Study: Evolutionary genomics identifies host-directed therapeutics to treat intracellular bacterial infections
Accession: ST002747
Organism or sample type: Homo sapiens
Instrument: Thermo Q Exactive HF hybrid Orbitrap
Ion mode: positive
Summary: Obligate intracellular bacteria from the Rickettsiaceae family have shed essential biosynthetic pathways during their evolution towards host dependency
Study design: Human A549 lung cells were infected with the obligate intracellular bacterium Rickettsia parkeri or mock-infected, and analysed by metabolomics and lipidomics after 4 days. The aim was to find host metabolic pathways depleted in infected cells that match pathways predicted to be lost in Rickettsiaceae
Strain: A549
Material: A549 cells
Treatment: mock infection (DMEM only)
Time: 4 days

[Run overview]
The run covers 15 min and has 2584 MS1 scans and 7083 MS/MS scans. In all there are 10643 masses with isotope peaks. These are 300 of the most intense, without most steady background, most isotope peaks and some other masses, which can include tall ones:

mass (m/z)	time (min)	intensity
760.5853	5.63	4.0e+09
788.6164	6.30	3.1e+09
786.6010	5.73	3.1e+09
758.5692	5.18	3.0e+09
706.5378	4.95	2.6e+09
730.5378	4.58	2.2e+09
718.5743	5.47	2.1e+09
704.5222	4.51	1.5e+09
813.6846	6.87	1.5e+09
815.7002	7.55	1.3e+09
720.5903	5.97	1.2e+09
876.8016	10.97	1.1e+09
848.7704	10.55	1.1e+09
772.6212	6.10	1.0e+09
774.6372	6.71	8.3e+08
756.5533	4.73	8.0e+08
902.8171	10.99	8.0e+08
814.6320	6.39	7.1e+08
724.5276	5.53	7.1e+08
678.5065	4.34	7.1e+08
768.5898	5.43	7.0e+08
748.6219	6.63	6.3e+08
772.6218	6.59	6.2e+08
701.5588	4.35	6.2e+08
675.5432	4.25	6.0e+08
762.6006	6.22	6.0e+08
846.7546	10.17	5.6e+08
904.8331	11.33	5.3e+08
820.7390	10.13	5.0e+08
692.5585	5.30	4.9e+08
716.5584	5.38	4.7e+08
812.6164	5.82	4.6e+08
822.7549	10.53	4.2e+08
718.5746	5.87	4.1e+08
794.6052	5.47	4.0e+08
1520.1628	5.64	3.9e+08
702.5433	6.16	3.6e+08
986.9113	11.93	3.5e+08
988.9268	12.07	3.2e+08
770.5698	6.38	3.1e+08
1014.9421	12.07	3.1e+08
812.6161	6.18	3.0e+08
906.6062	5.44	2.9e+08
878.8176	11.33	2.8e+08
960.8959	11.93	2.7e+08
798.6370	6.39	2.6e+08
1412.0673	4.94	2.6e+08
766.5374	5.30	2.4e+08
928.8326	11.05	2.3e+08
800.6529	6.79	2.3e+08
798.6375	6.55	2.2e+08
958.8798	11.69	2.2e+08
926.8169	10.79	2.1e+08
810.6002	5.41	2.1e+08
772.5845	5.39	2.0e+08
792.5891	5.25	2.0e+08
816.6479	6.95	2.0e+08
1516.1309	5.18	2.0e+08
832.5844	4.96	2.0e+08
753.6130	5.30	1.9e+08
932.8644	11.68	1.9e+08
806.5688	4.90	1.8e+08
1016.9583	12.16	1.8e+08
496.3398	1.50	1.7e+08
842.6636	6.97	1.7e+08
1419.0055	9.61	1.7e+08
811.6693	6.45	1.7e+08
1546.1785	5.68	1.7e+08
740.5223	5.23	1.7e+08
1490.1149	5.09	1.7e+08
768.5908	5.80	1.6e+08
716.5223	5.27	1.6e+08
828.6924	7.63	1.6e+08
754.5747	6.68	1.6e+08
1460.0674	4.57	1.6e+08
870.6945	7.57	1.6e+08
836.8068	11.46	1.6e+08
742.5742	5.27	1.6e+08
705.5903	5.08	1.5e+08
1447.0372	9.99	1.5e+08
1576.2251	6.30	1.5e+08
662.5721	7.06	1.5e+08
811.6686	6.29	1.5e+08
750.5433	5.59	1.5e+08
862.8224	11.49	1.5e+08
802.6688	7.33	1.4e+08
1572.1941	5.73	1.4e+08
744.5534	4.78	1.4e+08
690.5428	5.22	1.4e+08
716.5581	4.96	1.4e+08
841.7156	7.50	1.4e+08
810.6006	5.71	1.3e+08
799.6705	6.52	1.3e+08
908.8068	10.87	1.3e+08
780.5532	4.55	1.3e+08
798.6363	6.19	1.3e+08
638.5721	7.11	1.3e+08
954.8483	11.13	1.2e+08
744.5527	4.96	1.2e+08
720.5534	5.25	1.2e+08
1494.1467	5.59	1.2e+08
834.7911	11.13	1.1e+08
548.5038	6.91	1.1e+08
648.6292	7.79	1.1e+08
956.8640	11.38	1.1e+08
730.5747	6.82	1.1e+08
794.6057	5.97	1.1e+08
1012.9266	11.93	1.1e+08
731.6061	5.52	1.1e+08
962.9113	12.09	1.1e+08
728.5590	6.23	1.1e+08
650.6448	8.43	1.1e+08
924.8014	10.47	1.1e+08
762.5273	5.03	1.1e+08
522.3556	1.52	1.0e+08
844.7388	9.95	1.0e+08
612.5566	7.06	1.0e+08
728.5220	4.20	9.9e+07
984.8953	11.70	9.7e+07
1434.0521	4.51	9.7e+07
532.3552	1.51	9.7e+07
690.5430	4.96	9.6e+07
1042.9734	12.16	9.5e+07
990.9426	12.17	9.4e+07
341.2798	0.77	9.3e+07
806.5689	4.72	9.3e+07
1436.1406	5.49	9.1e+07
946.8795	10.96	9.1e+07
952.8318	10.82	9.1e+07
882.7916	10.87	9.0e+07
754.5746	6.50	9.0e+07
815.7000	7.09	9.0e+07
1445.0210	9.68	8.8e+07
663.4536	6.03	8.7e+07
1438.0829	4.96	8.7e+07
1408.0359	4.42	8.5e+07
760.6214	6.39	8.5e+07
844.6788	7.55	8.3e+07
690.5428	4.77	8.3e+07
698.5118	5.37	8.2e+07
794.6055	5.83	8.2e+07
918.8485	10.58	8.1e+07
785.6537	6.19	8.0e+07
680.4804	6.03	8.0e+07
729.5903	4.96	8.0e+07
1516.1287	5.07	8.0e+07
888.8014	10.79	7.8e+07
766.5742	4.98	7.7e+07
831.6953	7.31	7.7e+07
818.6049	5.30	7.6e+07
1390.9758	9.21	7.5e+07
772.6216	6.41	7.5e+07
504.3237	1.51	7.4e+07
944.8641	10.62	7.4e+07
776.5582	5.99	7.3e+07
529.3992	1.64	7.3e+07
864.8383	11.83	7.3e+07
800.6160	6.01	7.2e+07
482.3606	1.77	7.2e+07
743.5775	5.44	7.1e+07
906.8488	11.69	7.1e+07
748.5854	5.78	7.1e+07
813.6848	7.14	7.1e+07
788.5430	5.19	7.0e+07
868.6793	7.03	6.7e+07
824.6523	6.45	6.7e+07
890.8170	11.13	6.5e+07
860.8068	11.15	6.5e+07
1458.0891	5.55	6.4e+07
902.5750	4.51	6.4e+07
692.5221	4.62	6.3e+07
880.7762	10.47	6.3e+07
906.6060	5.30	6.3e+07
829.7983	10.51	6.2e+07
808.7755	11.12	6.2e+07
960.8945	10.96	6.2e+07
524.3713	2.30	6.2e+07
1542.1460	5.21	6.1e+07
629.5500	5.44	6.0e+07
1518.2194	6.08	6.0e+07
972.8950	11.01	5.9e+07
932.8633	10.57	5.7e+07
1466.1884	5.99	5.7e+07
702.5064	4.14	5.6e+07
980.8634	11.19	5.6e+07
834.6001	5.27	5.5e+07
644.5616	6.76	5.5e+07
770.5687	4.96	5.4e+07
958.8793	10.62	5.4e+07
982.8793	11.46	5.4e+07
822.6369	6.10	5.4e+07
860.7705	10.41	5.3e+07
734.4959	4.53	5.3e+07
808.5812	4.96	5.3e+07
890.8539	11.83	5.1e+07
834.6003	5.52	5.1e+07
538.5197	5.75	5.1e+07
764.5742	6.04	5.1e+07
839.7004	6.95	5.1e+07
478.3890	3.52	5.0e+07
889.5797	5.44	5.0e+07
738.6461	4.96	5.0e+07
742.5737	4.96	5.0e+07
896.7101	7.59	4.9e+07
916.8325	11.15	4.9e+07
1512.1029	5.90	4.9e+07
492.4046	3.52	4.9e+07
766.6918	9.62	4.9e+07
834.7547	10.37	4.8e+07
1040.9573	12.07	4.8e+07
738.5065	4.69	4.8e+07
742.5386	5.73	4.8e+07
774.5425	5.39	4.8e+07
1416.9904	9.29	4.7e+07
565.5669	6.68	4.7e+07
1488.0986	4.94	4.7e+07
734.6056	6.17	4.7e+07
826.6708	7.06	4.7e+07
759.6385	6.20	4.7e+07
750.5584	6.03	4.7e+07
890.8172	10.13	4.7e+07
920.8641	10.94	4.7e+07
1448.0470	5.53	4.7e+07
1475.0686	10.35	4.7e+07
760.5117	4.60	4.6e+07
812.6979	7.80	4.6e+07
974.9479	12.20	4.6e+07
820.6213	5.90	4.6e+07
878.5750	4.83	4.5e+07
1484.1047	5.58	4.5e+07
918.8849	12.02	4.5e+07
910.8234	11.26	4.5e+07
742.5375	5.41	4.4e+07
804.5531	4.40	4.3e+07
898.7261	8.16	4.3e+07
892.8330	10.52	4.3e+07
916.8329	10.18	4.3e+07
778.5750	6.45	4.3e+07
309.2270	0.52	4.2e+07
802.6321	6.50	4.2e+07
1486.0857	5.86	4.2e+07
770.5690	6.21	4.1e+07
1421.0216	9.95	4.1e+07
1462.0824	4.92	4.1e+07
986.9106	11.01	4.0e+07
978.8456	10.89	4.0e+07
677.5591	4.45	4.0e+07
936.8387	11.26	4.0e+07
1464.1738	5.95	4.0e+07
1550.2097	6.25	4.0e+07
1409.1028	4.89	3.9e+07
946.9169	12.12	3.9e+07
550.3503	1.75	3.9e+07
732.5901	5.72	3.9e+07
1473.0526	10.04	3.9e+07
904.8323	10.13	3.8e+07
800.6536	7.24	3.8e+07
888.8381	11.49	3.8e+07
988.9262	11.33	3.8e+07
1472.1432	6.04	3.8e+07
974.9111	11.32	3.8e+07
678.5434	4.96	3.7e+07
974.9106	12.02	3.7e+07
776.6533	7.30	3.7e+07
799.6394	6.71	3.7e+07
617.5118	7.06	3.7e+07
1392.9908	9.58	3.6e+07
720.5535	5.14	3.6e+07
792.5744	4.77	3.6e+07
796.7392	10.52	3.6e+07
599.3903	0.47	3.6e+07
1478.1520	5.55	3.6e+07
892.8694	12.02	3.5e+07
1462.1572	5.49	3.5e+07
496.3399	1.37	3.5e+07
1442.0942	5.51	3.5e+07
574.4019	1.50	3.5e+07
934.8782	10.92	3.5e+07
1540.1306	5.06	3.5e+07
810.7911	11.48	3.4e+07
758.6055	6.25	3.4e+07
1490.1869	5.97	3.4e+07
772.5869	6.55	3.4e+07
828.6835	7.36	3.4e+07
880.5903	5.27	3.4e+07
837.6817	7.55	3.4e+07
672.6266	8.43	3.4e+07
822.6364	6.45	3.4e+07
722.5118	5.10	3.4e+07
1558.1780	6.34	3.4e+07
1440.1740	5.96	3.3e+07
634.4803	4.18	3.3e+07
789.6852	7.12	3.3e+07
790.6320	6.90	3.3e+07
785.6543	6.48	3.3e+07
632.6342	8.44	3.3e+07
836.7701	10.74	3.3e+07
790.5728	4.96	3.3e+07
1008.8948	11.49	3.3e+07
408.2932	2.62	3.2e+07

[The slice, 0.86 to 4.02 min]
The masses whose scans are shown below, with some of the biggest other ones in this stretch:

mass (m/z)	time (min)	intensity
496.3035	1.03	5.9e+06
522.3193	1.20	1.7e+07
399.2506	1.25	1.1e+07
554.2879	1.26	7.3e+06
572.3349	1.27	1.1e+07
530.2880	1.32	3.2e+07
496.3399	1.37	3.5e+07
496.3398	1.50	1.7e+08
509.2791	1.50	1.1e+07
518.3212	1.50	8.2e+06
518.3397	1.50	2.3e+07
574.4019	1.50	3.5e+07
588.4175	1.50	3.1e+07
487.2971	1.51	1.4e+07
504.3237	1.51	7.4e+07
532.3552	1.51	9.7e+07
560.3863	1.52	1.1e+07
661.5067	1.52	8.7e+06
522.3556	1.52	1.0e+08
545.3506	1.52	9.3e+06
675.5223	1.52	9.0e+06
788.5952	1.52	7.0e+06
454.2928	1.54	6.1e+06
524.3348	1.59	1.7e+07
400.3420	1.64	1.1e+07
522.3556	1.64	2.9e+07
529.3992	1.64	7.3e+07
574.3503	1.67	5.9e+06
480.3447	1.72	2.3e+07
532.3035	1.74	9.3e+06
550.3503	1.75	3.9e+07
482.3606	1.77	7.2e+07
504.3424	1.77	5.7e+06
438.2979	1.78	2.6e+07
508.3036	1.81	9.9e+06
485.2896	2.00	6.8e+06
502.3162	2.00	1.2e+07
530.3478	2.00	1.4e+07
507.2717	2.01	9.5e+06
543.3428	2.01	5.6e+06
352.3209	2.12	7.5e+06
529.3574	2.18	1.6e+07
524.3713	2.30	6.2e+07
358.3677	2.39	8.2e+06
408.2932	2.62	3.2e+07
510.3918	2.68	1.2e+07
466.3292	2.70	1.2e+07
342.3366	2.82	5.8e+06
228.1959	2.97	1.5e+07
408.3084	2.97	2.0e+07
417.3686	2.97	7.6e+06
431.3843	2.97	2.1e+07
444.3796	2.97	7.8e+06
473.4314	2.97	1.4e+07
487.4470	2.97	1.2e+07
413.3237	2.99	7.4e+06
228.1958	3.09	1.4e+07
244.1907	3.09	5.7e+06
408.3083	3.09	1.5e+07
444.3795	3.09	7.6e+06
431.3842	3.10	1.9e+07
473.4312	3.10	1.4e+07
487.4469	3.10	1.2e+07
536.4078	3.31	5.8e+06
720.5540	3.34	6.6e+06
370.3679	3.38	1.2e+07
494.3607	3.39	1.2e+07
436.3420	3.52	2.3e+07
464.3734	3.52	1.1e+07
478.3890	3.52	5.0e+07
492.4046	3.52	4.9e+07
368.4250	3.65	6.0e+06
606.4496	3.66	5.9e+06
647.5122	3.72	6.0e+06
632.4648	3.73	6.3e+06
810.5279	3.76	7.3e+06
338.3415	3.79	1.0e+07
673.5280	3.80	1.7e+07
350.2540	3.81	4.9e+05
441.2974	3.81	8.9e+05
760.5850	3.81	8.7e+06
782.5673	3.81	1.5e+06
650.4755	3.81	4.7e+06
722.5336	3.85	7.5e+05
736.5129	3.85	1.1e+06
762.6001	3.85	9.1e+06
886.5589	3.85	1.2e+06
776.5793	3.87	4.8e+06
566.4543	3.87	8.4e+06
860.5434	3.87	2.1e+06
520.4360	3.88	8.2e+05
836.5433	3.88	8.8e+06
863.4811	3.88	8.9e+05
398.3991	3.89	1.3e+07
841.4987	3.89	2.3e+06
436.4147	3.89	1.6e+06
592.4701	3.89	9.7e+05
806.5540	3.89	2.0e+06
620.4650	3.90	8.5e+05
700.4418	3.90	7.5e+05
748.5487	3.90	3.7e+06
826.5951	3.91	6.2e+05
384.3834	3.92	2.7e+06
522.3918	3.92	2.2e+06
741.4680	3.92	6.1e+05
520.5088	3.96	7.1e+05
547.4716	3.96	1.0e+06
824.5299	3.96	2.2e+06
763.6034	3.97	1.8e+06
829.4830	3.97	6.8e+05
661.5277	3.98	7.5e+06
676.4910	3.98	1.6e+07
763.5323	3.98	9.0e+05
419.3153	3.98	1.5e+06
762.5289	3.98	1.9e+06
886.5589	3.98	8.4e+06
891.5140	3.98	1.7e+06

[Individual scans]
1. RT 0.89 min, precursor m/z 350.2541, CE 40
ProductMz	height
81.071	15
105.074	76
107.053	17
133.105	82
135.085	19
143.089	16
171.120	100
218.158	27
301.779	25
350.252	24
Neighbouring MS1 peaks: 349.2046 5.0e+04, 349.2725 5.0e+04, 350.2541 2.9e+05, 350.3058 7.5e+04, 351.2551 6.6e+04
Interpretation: By mass alone: 81.071 C6H9+. No confident formula. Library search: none.

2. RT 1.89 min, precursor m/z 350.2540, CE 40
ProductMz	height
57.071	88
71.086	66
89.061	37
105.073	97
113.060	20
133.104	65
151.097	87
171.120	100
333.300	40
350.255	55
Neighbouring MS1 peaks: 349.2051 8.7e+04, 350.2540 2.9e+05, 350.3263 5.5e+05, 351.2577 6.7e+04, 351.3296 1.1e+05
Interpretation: By mass alone: 113.060 C6H9O2+, 89.061 C4H9O2+, 71.086 C5H11+. Commonly read as 89.061 (polyethylene glycol unit), though other structures fit. No confident formula. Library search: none. The spectrum may be mixed.

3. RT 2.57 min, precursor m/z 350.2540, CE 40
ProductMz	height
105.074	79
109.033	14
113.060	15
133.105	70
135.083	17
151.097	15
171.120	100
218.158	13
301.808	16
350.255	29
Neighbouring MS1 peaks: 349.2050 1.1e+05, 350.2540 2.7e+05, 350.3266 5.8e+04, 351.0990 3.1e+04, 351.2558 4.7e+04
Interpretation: By mass alone: 151.097 C6H15O4+, 113.060 C6H9O2+. No confident formula. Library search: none.

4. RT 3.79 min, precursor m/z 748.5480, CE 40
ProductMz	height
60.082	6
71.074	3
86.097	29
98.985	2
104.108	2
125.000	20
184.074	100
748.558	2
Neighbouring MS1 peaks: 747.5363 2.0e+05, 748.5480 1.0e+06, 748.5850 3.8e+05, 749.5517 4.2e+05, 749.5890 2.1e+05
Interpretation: Peaks explained: 184.074 C5H15NO4P+, 125.000 C2H6O4P+, 86.097 C5H12N+, 60.082 C3H10N+. Likely the lipid PC 32:1;O (C40H78NO9P, [M+H]+). Confidence 0.81.

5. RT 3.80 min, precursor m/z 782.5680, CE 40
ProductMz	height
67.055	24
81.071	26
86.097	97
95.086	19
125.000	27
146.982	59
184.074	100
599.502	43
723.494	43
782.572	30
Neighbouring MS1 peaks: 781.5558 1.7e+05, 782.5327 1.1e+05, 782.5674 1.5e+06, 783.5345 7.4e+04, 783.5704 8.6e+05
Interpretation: Peaks explained: 146.982 C2H5NaO4P+, 95.086 C7H11+, 86.097 C5H12N+, 81.071 C6H9+, 67.055 C5H7+. Composition C42H82NNaO8P+; not identified further. Confidence 0.95. Likely class: Glycerophospholipids.

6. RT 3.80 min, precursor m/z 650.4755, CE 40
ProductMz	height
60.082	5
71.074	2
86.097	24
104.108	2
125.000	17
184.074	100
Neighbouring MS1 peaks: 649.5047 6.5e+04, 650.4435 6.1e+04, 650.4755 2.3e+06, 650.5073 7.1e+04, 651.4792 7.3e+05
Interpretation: phosphatidylcholine; PC 26:0; C34H68NO8P; [M+H]+. Sum composition; the individual chains are not resolved.

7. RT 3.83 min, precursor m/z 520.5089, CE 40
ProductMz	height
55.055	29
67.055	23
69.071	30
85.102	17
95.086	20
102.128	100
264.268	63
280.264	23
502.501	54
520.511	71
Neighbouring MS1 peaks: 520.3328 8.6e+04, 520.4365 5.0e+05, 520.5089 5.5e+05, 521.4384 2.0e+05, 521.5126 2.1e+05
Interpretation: Precursor loses H2O to 502.501. Assigned ions: 502.501 C34H64NO+, 102.128 C6H16N+, 95.086 C7H11+, 69.071 C5H9+, 67.055 C5H7+, 55.055 C4H7+. Tentatively the lipid Cer 34:1;O2 (C34H67NO3, [M+H-H2O]+). Confidence 0.63. The spectrum may be mixed.

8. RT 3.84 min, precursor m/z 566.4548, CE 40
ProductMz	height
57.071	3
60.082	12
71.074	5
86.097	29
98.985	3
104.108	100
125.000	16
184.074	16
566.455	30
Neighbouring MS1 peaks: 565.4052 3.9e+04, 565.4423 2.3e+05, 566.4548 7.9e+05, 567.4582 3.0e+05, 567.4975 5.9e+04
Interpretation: Fragments: 104.108 C5H14NO+, 86.097 C5H12N+. Composition C30H65NO6P+; not identified further. Confidence 1.00. Likely class: Glycerophospholipids.

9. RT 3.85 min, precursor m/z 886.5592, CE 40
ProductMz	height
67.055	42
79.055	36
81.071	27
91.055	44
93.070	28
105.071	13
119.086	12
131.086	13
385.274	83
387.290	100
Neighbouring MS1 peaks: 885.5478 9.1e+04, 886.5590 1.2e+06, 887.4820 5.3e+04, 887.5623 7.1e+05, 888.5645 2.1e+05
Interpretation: Assigned ions: 385.274 C18H42O6P+, 91.055 C7H7+, 67.055 C5H7+. Composition C50H81NO10P+; not identified further. Confidence 0.99. Likely class: Glycerophospholipids.

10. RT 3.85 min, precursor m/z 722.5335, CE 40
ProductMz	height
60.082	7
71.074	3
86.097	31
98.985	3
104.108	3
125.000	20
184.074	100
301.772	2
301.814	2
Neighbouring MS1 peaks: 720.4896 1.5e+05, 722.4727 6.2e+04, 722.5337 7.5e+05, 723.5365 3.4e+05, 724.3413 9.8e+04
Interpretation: Fragment formulas: 184.074 C5H15NO4P+, 125.000 C2H6O4P+, 86.097 C5H12N+. Tentatively the lipid PC 30:0;O (C38H76NO9P, [M+H]+). Confidence 0.73.

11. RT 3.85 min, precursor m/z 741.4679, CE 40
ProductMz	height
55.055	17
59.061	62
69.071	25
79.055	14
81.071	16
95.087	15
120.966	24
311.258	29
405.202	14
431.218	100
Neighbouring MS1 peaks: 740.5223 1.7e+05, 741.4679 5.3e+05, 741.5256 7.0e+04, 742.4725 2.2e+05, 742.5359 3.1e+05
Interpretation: Peaks explained: 311.258 C17H36NaO3+, 81.071 C6H9+, 69.071 C5H9+, 55.055 C4H7+. Ion formula probably C38H71NaO10P+.

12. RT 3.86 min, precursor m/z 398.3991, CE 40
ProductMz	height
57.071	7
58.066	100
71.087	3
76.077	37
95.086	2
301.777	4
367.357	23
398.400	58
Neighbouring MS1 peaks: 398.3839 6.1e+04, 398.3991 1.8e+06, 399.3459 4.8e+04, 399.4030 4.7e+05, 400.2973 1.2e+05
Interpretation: Assigned product ions: 76.077 C3H10NO+, 58.066 C3H8N+, 57.071 C4H9+. C25H52NO2+; most likely C25H51NO2 as [M+H]+. No structure assigned. Confidence 0.99. Likely class: Fatty Acyls.

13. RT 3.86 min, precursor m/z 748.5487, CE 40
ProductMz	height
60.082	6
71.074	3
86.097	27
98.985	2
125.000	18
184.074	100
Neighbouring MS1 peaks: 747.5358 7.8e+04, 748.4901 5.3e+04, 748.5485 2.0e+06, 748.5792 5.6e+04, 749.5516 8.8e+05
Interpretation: Fragments: 184.074 C5H15NO4P+, 86.097 C5H12N+. Likely the lipid PC 32:1;O (C40H78NO9P, [M+H]+). Confidence 0.81.

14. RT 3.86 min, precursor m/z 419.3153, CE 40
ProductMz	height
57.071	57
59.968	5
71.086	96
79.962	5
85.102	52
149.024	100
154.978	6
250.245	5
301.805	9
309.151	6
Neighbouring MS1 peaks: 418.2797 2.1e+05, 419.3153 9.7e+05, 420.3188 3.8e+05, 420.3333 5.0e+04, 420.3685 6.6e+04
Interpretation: By mass alone: 85.102 C6H13+, 71.086 C5H11+. No confident formula. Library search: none.

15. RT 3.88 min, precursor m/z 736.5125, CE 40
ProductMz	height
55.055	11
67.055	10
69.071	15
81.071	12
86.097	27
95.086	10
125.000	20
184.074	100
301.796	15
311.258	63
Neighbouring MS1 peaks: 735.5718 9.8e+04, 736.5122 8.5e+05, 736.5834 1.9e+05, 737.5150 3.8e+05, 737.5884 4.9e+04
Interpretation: Ion formula probably C38H75NO10P+. Another ion of the same compound would help confirm this. Confidence 0.67.

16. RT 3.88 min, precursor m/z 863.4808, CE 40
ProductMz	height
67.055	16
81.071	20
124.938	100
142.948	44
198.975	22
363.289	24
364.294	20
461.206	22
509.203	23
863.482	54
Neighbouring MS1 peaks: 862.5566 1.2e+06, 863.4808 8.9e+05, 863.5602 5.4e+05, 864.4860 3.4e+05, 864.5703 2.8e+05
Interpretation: By mass alone: 81.071 C6H9+. No confident formula. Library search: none.

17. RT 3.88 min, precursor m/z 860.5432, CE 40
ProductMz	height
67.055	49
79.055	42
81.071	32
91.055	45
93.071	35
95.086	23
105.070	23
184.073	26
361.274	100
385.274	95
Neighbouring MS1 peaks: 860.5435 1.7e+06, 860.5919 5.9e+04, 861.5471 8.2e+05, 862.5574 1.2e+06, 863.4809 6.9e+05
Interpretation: Fragment formulas: 385.274 C18H42O6P+, 91.055 C7H7+, 67.055 C5H7+. Composition C48H79NO10P+; not identified further. Confidence 0.98. Likely class: Glycerophospholipids.

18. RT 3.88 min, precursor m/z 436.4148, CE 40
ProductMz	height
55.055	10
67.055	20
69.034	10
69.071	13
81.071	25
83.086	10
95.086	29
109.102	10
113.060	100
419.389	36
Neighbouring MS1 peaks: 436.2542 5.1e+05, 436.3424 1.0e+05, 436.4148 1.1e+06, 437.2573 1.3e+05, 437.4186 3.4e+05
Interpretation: Assigned ions: 113.060 C6H9O2+, 95.086 C7H11+, 81.071 C6H9+. Ion formula probably C28H54NO2+. Confidence 0.79.

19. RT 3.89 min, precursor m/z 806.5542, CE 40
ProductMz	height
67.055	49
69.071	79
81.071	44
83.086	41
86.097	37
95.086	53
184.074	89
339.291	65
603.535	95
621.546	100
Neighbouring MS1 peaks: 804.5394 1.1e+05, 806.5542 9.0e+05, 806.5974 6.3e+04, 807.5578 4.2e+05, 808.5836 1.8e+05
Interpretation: Peaks explained: 339.291 C21H39O3+, 184.074 C5H15NO4P+, 95.086 C7H11+, 81.071 C6H9+, 69.071 C5H9+, 67.055 C5H7+. Composition C42H81NO11P+; not identified further. Confidence 0.92. Likely class: Glycerophospholipids.

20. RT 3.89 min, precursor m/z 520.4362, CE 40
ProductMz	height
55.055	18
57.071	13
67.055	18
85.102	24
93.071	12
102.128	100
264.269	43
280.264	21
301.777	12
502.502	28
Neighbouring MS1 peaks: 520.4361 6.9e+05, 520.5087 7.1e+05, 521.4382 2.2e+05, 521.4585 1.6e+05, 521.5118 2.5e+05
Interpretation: By mass alone: 102.128 C6H16N+, 93.071 C7H9+, 85.102 C6H13+, 67.055 C5H7+, 57.071 C4H9+. No confident formula. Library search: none. The spectrum may be mixed.

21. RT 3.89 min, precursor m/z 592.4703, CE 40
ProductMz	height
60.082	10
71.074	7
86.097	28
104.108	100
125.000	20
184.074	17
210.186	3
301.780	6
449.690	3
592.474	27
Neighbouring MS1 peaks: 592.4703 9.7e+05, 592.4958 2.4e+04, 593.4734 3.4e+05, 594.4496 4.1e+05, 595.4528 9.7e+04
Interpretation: Peaks explained: 184.074 C5H15NO4P+, 125.000 C2H6O4P+, 104.108 C5H14NO+, 86.097 C5H12N+. Lipid LPC O-24:1 (C32H66NO6P, [M+H]+); chains and positions are not fixed. Confidence 0.94.

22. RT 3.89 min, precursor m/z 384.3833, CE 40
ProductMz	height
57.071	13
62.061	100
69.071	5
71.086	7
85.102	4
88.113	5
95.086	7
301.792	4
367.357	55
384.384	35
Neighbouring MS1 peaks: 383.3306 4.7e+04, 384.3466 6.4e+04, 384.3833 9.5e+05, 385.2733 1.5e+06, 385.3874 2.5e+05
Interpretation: Fragment formulas: 95.086 C7H11+, 88.113 C5H14N+, 71.086 C5H11+, 69.071 C5H9+, 62.061 C2H8NO+, 57.071 C4H9+. N-acylethanolamine; NAE 22:0; C24H49NO2; [M+H]+. Branching and the place of the chain on the backbone are not determined.

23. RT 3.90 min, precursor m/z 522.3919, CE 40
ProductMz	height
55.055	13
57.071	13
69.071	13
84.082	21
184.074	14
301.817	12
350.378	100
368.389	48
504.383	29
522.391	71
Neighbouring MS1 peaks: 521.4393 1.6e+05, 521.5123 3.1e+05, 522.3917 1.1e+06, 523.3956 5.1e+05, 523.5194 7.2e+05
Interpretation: By mass alone: 84.082 C5H10N+. Commonly read as 84.082 (lysine or pipecolate immonium), though other structures fit. No confident formula. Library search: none.

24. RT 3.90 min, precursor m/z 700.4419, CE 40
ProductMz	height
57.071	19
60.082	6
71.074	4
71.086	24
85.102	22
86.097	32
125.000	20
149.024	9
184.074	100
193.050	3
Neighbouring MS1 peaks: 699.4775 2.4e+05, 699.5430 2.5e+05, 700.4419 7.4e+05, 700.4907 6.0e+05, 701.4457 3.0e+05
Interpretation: By mass alone: 86.097 C5H12N+, 85.102 C6H13+, 71.086 C5H11+. No confident formula. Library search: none.

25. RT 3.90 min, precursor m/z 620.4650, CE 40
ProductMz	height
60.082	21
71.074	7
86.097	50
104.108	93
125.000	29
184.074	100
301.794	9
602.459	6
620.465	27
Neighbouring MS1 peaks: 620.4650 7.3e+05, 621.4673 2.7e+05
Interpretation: Assigned ions: 184.074 C5H15NO4P+, 125.000 C2H6O4P+, 104.108 C5H14NO+, 86.097 C5H12N+. C33H67NO7P+; most likely C33H66NO7P as [M+H]+. No structure assigned. Confidence 0.97. Likely class: Glycerophospholipids.

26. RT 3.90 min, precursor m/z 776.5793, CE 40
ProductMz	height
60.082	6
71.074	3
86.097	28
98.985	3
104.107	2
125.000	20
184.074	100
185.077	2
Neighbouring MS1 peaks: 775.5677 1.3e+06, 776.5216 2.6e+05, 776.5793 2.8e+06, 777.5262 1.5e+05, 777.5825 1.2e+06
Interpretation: Fragments: 184.074 C5H15NO4P+, 125.000 C2H6O4P+, 86.097 C5H12N+, 60.082 C3H10N+. C42H83NO9P+; most likely C42H82NO9P as [M+H]+. No structure assigned. Confidence 0.85. Likely class: Glycerophospholipids.

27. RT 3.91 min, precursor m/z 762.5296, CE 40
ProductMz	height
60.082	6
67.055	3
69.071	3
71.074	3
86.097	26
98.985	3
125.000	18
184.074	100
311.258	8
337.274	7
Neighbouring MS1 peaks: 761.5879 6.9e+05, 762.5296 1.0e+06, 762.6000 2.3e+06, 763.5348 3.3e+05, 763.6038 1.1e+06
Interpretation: Assigned product ions: 184.074 C5H15NO4P+, 125.000 C2H6O4P+, 86.097 C5H12N+, 60.082 C3H10N+. Likely the lipid PS 34:1 (C40H76NO10P, [M+H]+). Confidence 0.81. The spectrum may be mixed.

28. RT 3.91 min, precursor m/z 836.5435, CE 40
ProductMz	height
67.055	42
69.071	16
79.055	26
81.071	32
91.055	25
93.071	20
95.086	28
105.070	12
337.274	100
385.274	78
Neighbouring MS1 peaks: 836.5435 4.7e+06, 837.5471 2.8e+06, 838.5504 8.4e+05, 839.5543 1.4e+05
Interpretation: Fragments: 385.274 C18H42O6P+, 81.071 C6H9+, 67.055 C5H7+. Ion formula probably C46H79NO10P+. Confidence 0.68.

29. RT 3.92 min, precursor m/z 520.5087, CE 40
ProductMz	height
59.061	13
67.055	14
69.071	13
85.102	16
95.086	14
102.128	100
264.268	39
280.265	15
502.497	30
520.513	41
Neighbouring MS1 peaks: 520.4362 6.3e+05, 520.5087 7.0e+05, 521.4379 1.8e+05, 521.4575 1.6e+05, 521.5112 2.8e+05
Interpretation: Tentatively the lipid Cer 34:1;O2 (C34H67NO3, [M+H-H2O]+). Confidence 0.62.

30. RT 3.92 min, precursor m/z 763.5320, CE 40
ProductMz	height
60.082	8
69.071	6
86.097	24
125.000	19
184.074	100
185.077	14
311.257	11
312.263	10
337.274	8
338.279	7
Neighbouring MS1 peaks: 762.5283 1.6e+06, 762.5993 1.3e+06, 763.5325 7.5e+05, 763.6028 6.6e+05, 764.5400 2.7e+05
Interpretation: Likely the lipid PS 34:1 (C40H76NO10P, [M+H]+). What was isolated is the M+1 isotope of that ion. Confidence 0.75.

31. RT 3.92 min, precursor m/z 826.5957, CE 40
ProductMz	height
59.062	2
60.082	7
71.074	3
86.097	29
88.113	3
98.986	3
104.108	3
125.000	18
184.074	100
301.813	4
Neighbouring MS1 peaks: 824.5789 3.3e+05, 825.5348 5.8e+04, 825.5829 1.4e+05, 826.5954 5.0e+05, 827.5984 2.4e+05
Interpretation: Fragment formulas: 184.074 C5H15NO4P+, 125.000 C2H6O4P+, 86.097 C5H12N+. C46H85NO9P+; most likely C46H84NO9P as [M+H]+. No structure assigned. Confidence 0.87. Likely class: Glycerophospholipids.

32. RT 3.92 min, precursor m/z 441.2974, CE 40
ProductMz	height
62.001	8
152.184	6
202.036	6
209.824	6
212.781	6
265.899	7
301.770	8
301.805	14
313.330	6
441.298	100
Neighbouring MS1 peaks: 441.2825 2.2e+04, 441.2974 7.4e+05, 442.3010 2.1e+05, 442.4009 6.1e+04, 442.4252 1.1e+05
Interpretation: Composition C26H42NaO4+; not identified further. Another ion of the same compound would help confirm this.

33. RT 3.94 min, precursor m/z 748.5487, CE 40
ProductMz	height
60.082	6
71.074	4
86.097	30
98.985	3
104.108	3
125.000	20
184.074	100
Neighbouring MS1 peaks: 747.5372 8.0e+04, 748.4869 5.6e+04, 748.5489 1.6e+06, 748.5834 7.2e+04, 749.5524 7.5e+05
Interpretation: Assigned ions: 184.074 C5H15NO4P+, 125.000 C2H6O4P+, 86.097 C5H12N+, 60.082 C3H10N+. Likely the lipid PC 32:1;O (C40H78NO9P, [M+H]+). Confidence 0.81.

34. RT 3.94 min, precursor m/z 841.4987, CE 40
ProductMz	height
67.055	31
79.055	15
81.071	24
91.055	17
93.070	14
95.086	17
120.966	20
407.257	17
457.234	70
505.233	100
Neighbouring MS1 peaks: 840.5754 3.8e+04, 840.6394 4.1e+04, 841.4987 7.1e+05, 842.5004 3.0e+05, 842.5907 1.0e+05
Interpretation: Appears at about the same time as scan 28, and the two masses fit one molecule, C46H75O10P, as [M+NH4]+ there and [M+Na]+ here. That would make the ion C46H75NaO10P+.

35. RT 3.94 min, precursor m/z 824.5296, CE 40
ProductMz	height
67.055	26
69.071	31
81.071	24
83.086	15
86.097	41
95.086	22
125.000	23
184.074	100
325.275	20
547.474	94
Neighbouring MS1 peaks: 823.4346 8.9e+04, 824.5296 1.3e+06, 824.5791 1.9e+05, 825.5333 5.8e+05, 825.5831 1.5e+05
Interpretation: Assigned ions: 547.474 C35H63O4+, 184.074 C5H15NO4P+, 86.097 C5H12N+. Formula only (level 4): ion C41H79NO13P+; adduct uncertain.

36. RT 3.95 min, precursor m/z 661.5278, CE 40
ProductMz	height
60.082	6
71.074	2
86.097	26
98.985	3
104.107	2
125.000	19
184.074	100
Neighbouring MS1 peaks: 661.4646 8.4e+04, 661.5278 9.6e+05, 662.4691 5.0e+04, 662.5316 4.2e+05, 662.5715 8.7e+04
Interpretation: Assigned product ions: 184.074 C5H15NO4P+, 86.097 C5H12N+. [M+H]+ of SM 31:1;O2, C36H73N2O6P (rule-based lipid annotation).

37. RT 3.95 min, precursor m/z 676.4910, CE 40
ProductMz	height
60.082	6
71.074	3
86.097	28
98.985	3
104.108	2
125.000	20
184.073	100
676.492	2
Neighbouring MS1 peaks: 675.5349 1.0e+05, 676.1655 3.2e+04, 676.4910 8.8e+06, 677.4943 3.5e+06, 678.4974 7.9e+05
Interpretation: Peaks explained: 184.073 C5H15NO4P+, 125.000 C2H6O4P+, 86.097 C5H12N+, 60.082 C3H10N+. PC 28:1, C36H70NO8P, [M+H]+; phosphatidylcholine by its class-specific fragments. Sum composition; the individual chains are not resolved.

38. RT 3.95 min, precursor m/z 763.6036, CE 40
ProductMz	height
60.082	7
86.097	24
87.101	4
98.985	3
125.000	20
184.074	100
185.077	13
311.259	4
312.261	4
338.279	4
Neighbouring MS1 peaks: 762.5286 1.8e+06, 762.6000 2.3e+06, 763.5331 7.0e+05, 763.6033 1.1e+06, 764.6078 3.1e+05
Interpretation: Likely the lipid PC 34:0 (C42H84NO8P, [M+H]+). What was isolated is the M+1 isotope of that ion. Confidence 0.89.

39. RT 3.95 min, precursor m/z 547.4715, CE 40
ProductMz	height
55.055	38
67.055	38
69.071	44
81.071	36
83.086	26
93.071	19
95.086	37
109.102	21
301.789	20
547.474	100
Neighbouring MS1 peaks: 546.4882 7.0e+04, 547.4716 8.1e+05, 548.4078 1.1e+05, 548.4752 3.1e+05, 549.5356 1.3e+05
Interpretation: Assigned product ions: 69.071 C5H9+, 67.055 C5H7+, 55.055 C4H7+. C35H63O4+; most likely C35H64O5 as [M+H-H2O]+. No structure assigned. Confidence 0.92.

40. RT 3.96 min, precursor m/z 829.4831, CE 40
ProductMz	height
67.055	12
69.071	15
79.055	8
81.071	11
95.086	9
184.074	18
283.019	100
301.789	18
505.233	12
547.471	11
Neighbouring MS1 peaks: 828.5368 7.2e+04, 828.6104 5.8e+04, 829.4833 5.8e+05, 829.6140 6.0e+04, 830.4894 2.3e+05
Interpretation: By mass alone: 95.086 C7H11+, 81.071 C6H9+, 79.055 C6H7+. No confident formula. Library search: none.

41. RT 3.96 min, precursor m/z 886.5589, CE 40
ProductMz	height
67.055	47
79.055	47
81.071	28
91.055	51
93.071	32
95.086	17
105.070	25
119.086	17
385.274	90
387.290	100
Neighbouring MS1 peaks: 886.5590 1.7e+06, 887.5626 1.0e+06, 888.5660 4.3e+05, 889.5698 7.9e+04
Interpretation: Assigned ions: 385.274 C18H42O6P+, 91.055 C7H7+, 79.055 C6H7+, 67.055 C5H7+. Composition C50H81NO10P+; not identified further. Confidence 0.99. Likely class: Glycerophospholipids.

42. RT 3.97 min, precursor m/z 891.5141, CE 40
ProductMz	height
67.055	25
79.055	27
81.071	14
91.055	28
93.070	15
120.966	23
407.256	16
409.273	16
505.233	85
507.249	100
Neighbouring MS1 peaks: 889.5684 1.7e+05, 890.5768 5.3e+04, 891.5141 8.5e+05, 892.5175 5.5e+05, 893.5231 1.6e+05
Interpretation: Fragment formulas: 91.055 C7H7+, 79.055 C6H7+. Ion formula probably C50H77NaO10P+.

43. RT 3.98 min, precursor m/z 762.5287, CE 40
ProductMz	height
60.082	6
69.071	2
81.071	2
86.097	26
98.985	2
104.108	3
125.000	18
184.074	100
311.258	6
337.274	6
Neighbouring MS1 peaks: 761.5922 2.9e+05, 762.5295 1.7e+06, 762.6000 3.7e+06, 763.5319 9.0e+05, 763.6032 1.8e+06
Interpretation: Peaks explained: 184.074 C5H15NO4P+, 125.000 C2H6O4P+, 86.097 C5H12N+, 60.082 C3H10N+. Likely the lipid PS 34:1 (C40H76NO10P, [M+H]+). Confidence 0.81. The spectrum may be mixed.

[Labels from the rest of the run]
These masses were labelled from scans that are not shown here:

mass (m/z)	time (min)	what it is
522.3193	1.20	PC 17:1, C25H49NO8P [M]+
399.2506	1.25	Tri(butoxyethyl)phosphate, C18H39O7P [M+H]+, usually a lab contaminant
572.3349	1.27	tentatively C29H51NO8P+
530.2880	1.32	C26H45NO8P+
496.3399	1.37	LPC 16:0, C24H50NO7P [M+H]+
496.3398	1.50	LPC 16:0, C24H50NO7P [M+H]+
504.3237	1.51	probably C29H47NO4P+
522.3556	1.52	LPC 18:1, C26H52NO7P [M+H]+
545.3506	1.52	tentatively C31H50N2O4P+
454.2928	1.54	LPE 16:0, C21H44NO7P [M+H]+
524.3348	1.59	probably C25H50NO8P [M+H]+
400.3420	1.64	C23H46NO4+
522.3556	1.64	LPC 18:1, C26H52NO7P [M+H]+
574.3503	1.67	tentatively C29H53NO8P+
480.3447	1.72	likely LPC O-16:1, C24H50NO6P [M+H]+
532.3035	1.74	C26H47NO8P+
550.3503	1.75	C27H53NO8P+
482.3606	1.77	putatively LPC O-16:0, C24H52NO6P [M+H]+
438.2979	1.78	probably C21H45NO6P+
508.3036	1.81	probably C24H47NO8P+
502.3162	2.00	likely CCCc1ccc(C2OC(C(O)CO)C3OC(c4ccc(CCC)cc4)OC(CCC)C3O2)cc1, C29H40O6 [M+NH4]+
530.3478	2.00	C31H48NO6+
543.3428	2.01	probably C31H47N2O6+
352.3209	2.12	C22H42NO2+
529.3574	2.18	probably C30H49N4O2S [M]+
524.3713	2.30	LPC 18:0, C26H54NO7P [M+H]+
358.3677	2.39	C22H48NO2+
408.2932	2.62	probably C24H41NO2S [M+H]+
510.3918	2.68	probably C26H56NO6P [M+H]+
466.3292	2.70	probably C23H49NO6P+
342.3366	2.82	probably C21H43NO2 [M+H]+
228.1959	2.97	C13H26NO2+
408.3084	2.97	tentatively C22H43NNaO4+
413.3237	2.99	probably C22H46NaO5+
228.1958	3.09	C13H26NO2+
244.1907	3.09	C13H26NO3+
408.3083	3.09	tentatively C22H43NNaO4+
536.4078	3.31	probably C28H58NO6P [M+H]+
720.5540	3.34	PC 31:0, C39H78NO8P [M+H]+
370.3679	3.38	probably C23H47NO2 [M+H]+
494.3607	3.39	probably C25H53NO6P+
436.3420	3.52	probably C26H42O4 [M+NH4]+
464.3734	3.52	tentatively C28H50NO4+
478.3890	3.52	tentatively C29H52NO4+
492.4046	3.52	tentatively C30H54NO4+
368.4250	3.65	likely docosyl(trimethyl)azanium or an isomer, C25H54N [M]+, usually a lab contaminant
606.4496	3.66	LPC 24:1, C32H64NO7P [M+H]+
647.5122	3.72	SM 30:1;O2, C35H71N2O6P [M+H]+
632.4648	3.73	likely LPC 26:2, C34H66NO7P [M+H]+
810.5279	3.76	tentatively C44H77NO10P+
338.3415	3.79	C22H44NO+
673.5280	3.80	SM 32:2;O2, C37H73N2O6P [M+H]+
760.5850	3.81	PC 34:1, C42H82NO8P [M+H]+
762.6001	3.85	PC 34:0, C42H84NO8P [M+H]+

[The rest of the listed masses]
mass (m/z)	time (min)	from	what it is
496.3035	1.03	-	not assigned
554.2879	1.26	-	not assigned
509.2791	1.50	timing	probably [M+Na]+ of the molecule that gives 504.3237 (C29H43O4P)
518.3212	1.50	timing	probably [M+Na]+ of the molecule that gives 496.3398 (LPC 16:0)
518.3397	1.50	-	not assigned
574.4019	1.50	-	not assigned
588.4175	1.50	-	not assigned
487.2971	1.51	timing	probably [M+H]+ of the molecule that gives 504.3237 (C29H43O4P)
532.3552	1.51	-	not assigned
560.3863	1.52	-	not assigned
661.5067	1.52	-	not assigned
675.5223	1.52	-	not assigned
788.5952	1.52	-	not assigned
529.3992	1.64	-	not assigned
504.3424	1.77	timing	probably [M+Na]+ of the molecule that gives 482.3606 (putatively LPC O-16:0)
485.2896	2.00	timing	probably [M+H]+ of the molecule that gives 502.3162 (C29H40O6)
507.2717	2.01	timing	probably [M+Na]+ of the molecule that gives 502.3162 (C29H40O6)
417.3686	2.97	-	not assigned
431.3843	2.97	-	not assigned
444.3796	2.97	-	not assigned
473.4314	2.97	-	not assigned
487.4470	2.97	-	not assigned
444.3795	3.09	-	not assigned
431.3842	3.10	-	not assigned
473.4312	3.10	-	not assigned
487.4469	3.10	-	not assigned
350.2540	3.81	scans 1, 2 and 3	not assigned
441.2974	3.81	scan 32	probably C26H42NaO4+
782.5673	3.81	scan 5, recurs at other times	C42H82NNaO8P+ (perhaps background, or a peak's tail)
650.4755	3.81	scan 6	PC 26:0, C34H68NO8P [M+H]+
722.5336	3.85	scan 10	tentatively PC 30:0;O, C38H76NO9P [M+H]+
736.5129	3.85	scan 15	tentatively C38H75NO10P+
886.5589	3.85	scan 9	C50H81NO10P+
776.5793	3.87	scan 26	probably C42H82NO9P [M+H]+
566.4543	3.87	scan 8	C30H65NO6P+
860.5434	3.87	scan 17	C48H79NO10P+
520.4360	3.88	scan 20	not assigned
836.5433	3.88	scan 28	tentatively C46H79NO10P+, which with 841.4987 and 863.4811 fits [M+NH4]+ of C46H75O10P
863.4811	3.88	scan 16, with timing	probably [M+2Na-H]+ of the molecule that gives 836.5433 (tentatively C46H75O10P)
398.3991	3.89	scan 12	probably C25H51NO2 [M+H]+
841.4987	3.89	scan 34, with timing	probably [M+Na]+ of the molecule that gives 836.5433 (tentatively C46H75O10P)
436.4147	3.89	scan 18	tentatively C28H54NO2+
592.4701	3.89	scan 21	LPC O-24:1, C32H66NO6P [M+H]+
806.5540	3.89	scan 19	C42H81NO11P+
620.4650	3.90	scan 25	probably C33H66NO7P [M+H]+
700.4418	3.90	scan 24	not assigned
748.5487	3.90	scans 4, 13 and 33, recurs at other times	likely PC 32:1;O, C40H78NO9P [M+H]+ (perhaps background, or a peak's tail)
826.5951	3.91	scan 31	probably C46H84NO9P [M+H]+
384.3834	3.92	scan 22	NAE 22:0, C24H49NO2 [M+H]+
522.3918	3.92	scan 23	not assigned
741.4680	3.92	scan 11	tentatively C38H71NaO10P+
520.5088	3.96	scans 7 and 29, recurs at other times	tentatively Cer 34:1;O2, C34H67NO3 [M+H-H2O]+ (the spectrum may be mixed) (perhaps background, or a peak's tail)
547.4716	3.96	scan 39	probably C35H64O5 [M+H-H2O]+
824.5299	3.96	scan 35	C41H79NO13P+
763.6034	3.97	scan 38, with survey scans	probably an isotope peak of 762.6000
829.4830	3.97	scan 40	not assigned
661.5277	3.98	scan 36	SM 31:1;O2, C36H73N2O6P [M+H]+
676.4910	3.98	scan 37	PC 28:1, C36H70NO8P [M+H]+
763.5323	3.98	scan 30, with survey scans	probably an isotope peak of 762.5289
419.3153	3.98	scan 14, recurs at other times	not assigned (perhaps background, or a peak's tail)
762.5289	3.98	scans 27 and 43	likely PS 34:1, C40H76NO10P [M+H]+ (the spectrum may be mixed)
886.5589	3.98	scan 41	C50H81NO10P+
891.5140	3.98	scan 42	tentatively C50H77NaO10P+

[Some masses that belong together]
- At 1.50 min, 2 masses probably come from one molecule, LPC 16:0 (C24H50NO7P): 496.3398 [M+H]+ and 518.3212 [M+Na]+.
- At 1.51 min, 3 masses probably come from one molecule, C29H43O4P: 504.3237 [M+NH4]+, 487.2971 [M+H]+ and 509.2791 [M+Na]+.
- At 1.77 min, 2 masses probably come from one molecule, putatively LPC O-16:0 (C24H52NO6P): 482.3606 [M+H]+ and 504.3424 [M+Na]+.
- At 2.00 min, 3 masses probably come from one molecule, likely CCCc1ccc(C2OC(C(O)CO)C3OC(c4ccc(CCC)cc4)OC(CCC)C3O2)cc1 (C29H40O6): 502.3162 [M+NH4]+, 485.2896 [M+H]+ and 507.2717 [M+Na]+.
- At 3.88 min, 3 masses probably come from one molecule, C46H75O10P: 836.5433 [M+NH4]+, 841.4987 [M+Na]+ and 863.4811 [M+2Na-H]+.